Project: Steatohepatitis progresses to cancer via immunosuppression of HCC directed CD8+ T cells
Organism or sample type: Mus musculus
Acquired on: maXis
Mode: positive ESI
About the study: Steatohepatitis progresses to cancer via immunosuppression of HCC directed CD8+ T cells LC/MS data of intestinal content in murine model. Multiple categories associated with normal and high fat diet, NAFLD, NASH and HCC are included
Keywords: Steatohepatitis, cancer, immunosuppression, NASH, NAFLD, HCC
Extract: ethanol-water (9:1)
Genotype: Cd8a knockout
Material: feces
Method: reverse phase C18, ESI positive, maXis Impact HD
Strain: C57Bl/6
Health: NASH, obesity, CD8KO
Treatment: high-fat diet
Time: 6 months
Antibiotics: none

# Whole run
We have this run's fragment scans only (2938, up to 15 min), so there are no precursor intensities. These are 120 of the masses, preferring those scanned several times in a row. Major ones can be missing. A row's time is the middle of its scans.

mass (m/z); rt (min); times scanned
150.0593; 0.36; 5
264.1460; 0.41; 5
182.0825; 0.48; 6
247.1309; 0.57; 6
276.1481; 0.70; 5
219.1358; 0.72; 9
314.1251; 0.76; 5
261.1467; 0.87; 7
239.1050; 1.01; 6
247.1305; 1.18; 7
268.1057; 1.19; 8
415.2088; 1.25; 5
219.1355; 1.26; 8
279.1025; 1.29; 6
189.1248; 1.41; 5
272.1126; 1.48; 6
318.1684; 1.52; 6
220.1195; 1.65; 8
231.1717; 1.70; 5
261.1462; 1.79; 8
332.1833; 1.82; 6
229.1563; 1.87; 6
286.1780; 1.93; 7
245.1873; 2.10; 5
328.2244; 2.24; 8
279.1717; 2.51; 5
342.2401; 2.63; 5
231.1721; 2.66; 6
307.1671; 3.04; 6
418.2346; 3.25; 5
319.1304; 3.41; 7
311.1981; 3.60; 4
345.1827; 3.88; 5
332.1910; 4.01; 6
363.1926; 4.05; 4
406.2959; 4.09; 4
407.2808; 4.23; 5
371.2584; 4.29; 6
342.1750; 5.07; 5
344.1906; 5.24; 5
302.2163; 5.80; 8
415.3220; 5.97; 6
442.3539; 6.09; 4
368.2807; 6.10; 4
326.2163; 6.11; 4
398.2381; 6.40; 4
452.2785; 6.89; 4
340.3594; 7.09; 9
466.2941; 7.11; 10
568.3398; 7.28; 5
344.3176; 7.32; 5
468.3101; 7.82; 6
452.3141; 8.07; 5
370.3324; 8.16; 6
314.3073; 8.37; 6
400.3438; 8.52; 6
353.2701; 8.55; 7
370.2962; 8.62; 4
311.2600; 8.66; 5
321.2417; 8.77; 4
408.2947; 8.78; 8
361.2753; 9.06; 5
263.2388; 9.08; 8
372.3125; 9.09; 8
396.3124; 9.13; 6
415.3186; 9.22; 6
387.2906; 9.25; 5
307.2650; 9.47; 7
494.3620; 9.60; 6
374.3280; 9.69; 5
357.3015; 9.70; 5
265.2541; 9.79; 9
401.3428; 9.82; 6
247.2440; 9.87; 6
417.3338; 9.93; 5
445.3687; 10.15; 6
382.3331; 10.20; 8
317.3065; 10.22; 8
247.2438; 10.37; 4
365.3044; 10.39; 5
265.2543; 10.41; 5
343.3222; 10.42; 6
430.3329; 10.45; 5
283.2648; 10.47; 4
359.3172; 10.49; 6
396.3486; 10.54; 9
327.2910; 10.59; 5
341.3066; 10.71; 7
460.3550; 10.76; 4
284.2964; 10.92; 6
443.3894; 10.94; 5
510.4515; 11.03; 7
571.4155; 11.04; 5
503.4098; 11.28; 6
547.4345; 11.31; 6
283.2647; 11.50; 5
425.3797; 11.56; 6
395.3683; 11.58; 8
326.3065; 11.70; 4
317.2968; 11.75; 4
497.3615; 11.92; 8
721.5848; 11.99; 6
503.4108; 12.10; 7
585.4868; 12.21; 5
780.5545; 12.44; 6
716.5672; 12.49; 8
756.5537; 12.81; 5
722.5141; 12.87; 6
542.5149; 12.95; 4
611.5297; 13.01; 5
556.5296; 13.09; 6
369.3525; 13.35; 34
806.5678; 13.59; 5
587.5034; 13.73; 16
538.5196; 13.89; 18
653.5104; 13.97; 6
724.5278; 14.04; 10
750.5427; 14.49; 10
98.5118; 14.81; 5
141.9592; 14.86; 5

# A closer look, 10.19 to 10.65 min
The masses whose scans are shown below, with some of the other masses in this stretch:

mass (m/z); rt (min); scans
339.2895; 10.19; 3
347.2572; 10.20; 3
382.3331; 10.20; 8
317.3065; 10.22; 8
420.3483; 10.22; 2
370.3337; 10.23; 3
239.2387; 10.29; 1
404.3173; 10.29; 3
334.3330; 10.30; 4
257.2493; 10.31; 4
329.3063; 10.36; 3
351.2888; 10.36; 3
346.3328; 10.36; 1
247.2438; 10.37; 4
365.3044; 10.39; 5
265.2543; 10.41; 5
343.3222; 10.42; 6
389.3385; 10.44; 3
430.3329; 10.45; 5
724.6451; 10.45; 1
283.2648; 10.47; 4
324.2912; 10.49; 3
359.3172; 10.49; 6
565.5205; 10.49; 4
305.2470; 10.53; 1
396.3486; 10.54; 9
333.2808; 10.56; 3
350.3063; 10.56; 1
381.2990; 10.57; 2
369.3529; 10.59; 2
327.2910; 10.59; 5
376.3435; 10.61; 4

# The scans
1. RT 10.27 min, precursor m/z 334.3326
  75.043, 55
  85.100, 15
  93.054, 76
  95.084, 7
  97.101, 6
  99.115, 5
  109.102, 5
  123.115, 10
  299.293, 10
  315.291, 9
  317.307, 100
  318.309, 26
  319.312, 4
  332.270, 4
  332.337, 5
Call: Tentative composition C19H44NO3+. Another ion of the same compound would help confirm this.
Peak assignments:
  317.307 C19H41O3+ (NH3 lost)
  299.293 C19H39O2+ (H2O + NH3 lost)
  109.102 C8H13+
  97.101 C7H13+
  93.054 C3H9O3+

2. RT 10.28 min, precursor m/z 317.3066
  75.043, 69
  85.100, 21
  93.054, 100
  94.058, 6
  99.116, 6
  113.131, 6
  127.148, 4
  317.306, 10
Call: Lipid MG O-16:0 (C19H40O3, [M+H]+); chains and positions are not fixed.
Peak assignments:
  317.306 C19H41O3+ (precursor)
  127.148 C9H19+
  99.116 C7H15+
  93.054 C3H9O3+
  85.100 C6H13+

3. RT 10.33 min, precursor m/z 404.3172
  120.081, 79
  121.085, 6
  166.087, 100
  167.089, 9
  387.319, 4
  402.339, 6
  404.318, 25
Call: C25H41NO3, [M+H]+: Phe-C16:0 or an isomer (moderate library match). CCCCCCCCCCCCCCCC(=O)NC(Cc1ccccc1)C(=O)O The spectrum does not separate it from FA 16:0 amide of phenylalanine.
Peak assignments:
  404.318 C25H42NO3+ (precursor)
  166.087 C9H12NO2+
  120.081 C8H10N+

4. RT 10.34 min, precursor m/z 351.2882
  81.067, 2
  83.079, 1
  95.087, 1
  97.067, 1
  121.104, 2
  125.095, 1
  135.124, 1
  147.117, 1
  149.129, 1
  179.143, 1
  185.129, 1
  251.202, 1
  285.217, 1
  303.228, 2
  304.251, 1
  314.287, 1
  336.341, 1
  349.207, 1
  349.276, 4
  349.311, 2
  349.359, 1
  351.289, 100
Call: Ion formula C20H40NaO3+; adduct and structure open. Another ion of the same compound would help confirm this.

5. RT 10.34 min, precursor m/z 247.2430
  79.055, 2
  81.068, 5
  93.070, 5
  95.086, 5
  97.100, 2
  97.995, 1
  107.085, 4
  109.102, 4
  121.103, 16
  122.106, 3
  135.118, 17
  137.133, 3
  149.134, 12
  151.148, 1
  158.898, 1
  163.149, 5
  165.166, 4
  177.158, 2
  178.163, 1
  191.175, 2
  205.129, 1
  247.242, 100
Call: Ion formula C18H31+; adduct and structure open.
Peak assignments:
  247.242 C18H31+ (precursor)
  163.149 C12H19+ (C6H12 lost)
  151.148 C11H19+ (C7H12 lost)
  149.134 C11H17+ (C7H14 lost)
  137.133 C10H17+
  135.118 C10H15+
  121.103 C9H13+
  109.102 C8H13+
  107.085 C8H11+
  95.086 C7H11+
  93.070 C7H9+
  79.055 C6H7+

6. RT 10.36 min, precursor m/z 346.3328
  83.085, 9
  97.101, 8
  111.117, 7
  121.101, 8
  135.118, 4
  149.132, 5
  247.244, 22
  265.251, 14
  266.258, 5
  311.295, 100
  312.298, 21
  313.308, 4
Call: Likely formula C20H40O3 ([M+NH4]+, ion C20H44NO3+). Likely class: Fatty Acyls.
Peak assignments:
  311.295 C20H39O2+ (H2O + NH3 lost)
  265.251 C18H33O+
  247.244 C18H31+
  149.132 C11H17+
  135.118 C10H15+
  121.101 C9H13+
  111.117 C8H15+
  97.101 C7H13+
  83.085 C6H11+
Structure candidates for C20H40O3 [M+NH4]+, most likely first:
  ethyl 12-hydroxyoctadecanoate, CCCCCCC(O)CCCCCCCCCCC(=O)OCC, p=13%
  ethyl 9-hydroxyoctadecanoate, CCCCCCCCCC(O)CCCCCCCC(=O)OCC, p=10%
  ethyl 7-hydroxyoctadecanoate, CCCCCCCCCCCC(O)CCCCCC(=O)OCC, p=6%
  CCCCCCCCCCC(O)CCCCCCC(=O)OCC (in silico), p=4%
  ethyl 10-hydroxyoctadecanoate, CCCCCCCCC(O)CCCCCCCCC(=O)OCC, p=4%
  other, p=63%

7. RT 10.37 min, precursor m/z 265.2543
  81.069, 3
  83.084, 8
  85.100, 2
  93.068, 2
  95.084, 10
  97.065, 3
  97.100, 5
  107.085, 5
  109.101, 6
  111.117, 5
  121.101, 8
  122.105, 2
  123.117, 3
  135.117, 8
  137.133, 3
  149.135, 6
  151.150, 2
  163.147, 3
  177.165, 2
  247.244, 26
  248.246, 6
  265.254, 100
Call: Ion formula C18H33O+; adduct and structure open. Likely class: Fatty Acyls.
Peak assignments:
  265.254 C18H33O+ (precursor)
  247.244 C18H31+ (H2O lost)
  177.165 C13H21+ (C5H12O lost)
  151.150 C11H19+
  137.133 C10H17+
  135.117 C10H15+
  123.117 C9H15+
  121.101 C9H13+
  111.117 C8H15+
  109.101 C8H13+
  107.085 C8H11+
  97.065 C6H9O+
  81.069 C6H9+

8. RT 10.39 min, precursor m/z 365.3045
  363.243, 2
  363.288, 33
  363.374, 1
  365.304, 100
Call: Ion formula C21H42NaO3+; adduct and structure open. Another ion of the same compound would help confirm this.

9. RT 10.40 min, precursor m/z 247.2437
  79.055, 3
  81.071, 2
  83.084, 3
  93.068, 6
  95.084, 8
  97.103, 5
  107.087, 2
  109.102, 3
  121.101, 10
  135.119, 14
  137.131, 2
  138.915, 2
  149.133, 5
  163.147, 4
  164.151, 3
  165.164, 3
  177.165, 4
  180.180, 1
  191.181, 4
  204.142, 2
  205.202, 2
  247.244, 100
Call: Ion formula C18H31+; adduct and structure open.

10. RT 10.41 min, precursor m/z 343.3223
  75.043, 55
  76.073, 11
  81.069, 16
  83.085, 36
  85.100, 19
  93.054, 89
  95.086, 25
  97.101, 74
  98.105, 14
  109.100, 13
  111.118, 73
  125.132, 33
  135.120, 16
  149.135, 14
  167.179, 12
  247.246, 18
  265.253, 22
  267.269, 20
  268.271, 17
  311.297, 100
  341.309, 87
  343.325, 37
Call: Likely the lipid MG O-18:1 (C21H42O3, [M+H]+).
Peak assignments:
  343.325 C21H43O3+ (precursor)
  311.297 C20H39O2+ (CH4O lost)
  267.269 C18H35O+ (C3H8O2 lost)
  265.253 C18H33O+
  167.179 C12H23+
  125.132 C9H17+
  111.118 C8H15+
  97.101 C7H13+
  95.086 C7H11+
  83.085 C6H11+
  81.069 C6H9+
  75.043 C3H7O2+

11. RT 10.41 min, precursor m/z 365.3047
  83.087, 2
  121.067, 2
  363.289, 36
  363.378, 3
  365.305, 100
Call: Appears at about the same time as scan 10, and together they fit one molecule, C21H42O3, as [M+H]+ there and [M+Na]+ here. So this ion is probably C21H42NaO3+.

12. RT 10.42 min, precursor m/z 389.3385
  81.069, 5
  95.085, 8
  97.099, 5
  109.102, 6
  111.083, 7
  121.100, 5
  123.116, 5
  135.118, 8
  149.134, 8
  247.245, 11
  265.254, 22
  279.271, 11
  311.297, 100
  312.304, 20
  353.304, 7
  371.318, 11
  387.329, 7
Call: Candidate ion formulas, none certain: C21H45N2O4+ 0.12. Small ions: 109.102 C8H13+.

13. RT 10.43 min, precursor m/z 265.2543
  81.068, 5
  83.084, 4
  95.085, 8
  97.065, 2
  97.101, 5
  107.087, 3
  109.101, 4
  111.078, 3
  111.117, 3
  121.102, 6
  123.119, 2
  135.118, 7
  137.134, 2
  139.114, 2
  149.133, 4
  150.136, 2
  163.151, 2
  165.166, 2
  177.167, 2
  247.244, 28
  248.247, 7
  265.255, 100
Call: Ion formula C18H33O+; adduct and structure open. Likely class: Fatty Acyls.
Peak assignments:
  265.255 C18H33O+ (precursor)
  247.244 C18H31+ (H2O lost)
  149.133 C11H17+
  135.118 C10H15+
  121.102 C9H13+
  111.117 C8H15+
  109.101 C8H13+
  97.101 C7H13+
  97.065 C6H9O+
  95.085 C7H11+

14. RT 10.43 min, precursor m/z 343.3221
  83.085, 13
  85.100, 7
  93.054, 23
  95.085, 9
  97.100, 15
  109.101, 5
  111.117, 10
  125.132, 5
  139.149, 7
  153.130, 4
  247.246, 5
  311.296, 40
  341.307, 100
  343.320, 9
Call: Ion formula C21H43O3+; adduct and structure open.

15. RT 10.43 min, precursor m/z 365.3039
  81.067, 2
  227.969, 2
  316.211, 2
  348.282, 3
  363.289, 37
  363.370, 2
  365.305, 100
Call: Appears at about the same time as scan 10, and together they fit one molecule, C21H42O3, as [M+H]+ there and [M+Na]+ here. So this ion is probably C21H42NaO3+.

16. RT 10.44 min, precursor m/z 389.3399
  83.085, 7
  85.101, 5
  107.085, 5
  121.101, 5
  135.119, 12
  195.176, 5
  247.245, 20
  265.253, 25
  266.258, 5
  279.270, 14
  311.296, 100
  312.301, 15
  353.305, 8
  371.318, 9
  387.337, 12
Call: Candidate ion formulas, none certain: C26H45O2+ 0.17. Small ions: 83.085 C6H11+.

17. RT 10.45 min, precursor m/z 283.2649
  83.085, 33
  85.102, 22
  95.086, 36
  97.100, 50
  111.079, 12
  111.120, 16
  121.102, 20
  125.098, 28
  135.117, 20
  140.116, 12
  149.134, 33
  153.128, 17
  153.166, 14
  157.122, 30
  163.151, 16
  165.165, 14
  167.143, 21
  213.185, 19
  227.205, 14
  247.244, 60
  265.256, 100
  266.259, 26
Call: Ion formula C18H35O2+; adduct and structure open.
Peak assignments:
  247.244 C18H31+ (2 H2O lost)
  213.185 C13H25O2+ (C5H10 lost)
  167.143 C11H19O+
  157.122 C9H17O2+
  153.128 C10H17O+
  135.117 C10H15+
  121.102 C9H13+
  97.100 C7H13+
  95.086 C7H11+
  85.102 C6H13+
  83.085 C6H11+

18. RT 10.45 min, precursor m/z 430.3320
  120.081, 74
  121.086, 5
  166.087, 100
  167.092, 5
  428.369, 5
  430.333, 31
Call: Likely formula C27H43NO3 ([M+H]+, ion C27H44NO3+). Likely class: Carboxylic acids and derivatives.
Peak assignments:
  430.333 C27H44NO3+ (precursor)
  166.087 C9H12NO2+
  120.081 C8H10N+

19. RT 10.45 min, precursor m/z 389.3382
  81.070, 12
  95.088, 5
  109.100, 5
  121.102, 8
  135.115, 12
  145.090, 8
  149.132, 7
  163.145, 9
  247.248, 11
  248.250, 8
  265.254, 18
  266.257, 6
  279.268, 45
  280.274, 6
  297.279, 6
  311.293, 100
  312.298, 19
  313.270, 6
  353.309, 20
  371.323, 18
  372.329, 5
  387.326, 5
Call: Small ions: 121.102 C9H13+, 81.070 C6H9+.

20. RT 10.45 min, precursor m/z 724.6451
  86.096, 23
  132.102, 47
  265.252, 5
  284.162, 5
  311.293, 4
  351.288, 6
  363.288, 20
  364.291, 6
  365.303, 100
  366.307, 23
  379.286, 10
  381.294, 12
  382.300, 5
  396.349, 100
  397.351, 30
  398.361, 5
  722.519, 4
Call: Tentative composition C42H87NNaO6+. Another ion of the same compound would help confirm this.
Peak assignments:
  398.361 C24H48NO3+
  396.349 C24H46NO3+
  365.303 C21H42NaO3+
  311.293 C20H39O2+
  132.102 C6H14NO2+
  86.096 C5H12N+

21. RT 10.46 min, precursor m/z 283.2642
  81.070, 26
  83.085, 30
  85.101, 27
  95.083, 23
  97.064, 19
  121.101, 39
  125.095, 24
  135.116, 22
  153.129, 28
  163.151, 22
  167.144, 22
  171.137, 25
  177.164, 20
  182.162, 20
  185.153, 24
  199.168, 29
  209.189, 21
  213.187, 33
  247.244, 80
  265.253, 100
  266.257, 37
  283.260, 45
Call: Ion formula C18H35O2+; adduct and structure open.
Peak assignments:
  265.253 C18H33O+ (H2O lost)
  247.244 C18H31+ (2 H2O lost)
  213.187 C13H25O2+ (C5H10 lost)
  209.189 C14H25O+ (C4H10O lost)
  185.153 C11H21O2+ (C7H14 lost)
  167.144 C11H19O+
  121.101 C9H13+
  97.064 C6H9O+
  85.101 C6H13+
  83.085 C6H11+
  81.070 C6H9+

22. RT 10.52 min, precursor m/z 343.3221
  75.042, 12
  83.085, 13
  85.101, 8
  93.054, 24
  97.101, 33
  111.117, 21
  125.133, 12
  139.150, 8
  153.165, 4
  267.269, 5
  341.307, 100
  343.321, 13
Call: Ion formula C21H43O3+; adduct and structure open.

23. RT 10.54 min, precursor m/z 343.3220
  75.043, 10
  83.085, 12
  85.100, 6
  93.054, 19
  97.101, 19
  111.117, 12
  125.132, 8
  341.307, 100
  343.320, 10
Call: Ion formula C21H43O3+; adduct and structure open.

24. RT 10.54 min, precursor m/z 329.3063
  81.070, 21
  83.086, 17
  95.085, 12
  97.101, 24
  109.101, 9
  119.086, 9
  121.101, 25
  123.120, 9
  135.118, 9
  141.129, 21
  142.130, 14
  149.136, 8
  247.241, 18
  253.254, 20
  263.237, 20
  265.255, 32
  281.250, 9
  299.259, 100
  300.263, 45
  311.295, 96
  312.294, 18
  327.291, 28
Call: Likely formula C20H40O3 ([M+H]+, ion C20H41O3+).
Peak assignments:
  311.295 C20H39O2+ (H2O lost)
  299.259 C18H35O3+ (C2H6 lost)
  263.237 C18H31O+
  253.254 C17H33O+ (C3H8O2 lost)
  247.241 C18H31+
  135.118 C10H15+
  121.101 C9H13+
  119.086 C9H11+
  109.101 C8H13+
  97.101 C7H13+
  95.085 C7H11+
  83.086 C6H11+
  81.070 C6H9+

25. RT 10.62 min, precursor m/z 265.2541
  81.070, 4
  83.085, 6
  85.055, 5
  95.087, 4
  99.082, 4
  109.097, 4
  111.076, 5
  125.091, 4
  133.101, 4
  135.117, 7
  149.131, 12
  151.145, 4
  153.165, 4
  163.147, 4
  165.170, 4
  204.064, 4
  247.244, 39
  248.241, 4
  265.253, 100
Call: Likely formula C18H32O ([M+H]+, ion C18H33O+).
Peak assignments:
  265.253 C18H33O+ (precursor)
  247.244 C18H31+ (H2O lost)
  163.147 C12H19+
  153.165 C11H21+
  135.117 C10H15+
  133.101 C10H13+
  95.087 C7H11+
  83.085 C6H11+
  81.070 C6H9+

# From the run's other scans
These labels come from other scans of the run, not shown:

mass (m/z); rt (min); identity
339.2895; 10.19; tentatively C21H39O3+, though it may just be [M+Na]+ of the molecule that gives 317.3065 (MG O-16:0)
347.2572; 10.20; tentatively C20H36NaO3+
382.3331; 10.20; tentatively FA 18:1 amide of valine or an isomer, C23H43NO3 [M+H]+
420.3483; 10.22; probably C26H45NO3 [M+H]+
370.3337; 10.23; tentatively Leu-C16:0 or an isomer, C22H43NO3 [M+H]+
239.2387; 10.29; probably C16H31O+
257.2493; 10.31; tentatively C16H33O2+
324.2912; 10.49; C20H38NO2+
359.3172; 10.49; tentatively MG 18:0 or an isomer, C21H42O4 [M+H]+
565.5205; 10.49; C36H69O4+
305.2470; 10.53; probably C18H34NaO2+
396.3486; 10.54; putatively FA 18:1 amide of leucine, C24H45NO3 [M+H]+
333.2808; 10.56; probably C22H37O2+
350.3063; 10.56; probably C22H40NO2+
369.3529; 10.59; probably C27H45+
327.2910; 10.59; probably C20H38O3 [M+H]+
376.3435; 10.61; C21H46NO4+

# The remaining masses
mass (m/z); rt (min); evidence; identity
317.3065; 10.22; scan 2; MG O-16:0, C19H40O3 [M+H]+
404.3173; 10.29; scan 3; tentatively Phe-C16:0 or an isomer, C25H41NO3 [M+H]+
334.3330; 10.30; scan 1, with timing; probably [M+NH4]+ of the molecule that gives 317.3065 (MG O-16:0)
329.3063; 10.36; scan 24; probably C20H40O3 [M+H]+
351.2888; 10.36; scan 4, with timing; probably [M+Na]+ of the molecule that gives 329.3063 (C20H40O3)
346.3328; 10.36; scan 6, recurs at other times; probably C20H40O3 [M+NH4]+ (perhaps background, or a peak's tail)
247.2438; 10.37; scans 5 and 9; C18H31+
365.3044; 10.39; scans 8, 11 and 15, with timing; probably [M+Na]+ of the molecule that gives 343.3222 (likely MG O-18:1)
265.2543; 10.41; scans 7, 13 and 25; probably C18H32O [M+H]+
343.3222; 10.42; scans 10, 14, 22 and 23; likely MG O-18:1, C21H42O3 [M+H]+
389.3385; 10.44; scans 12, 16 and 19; no label
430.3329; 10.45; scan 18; probably C27H43NO3 [M+H]+
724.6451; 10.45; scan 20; tentatively C42H87NNaO6+
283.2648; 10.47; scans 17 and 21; C18H35O2+
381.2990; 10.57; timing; probably [M+Na]+ of the molecule that gives 359.3172 (tentatively MG 18:0 or an isomer)

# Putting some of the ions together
- At 10.22 min, 2 masses probably come from one molecule, MG O-16:0 (C19H40O3): 317.3065 [M+H]+ and 334.3330 [M+NH4]+.
- At 10.36 min, 2 masses probably come from one molecule, C20H40O3: 329.3063 [M+H]+ and 351.2888 [M+Na]+.
- At 10.42 min, 2 masses probably come from one molecule, likely MG O-18:1 (C21H42O3): 343.3222 [M+H]+ and 365.3044 [M+Na]+.
- At 10.49 min, 2 masses probably come from one molecule, tentatively MG 18:0 or an isomer (C21H42O4): 359.3172 [M+H]+ and 381.2990 [M+Na]+.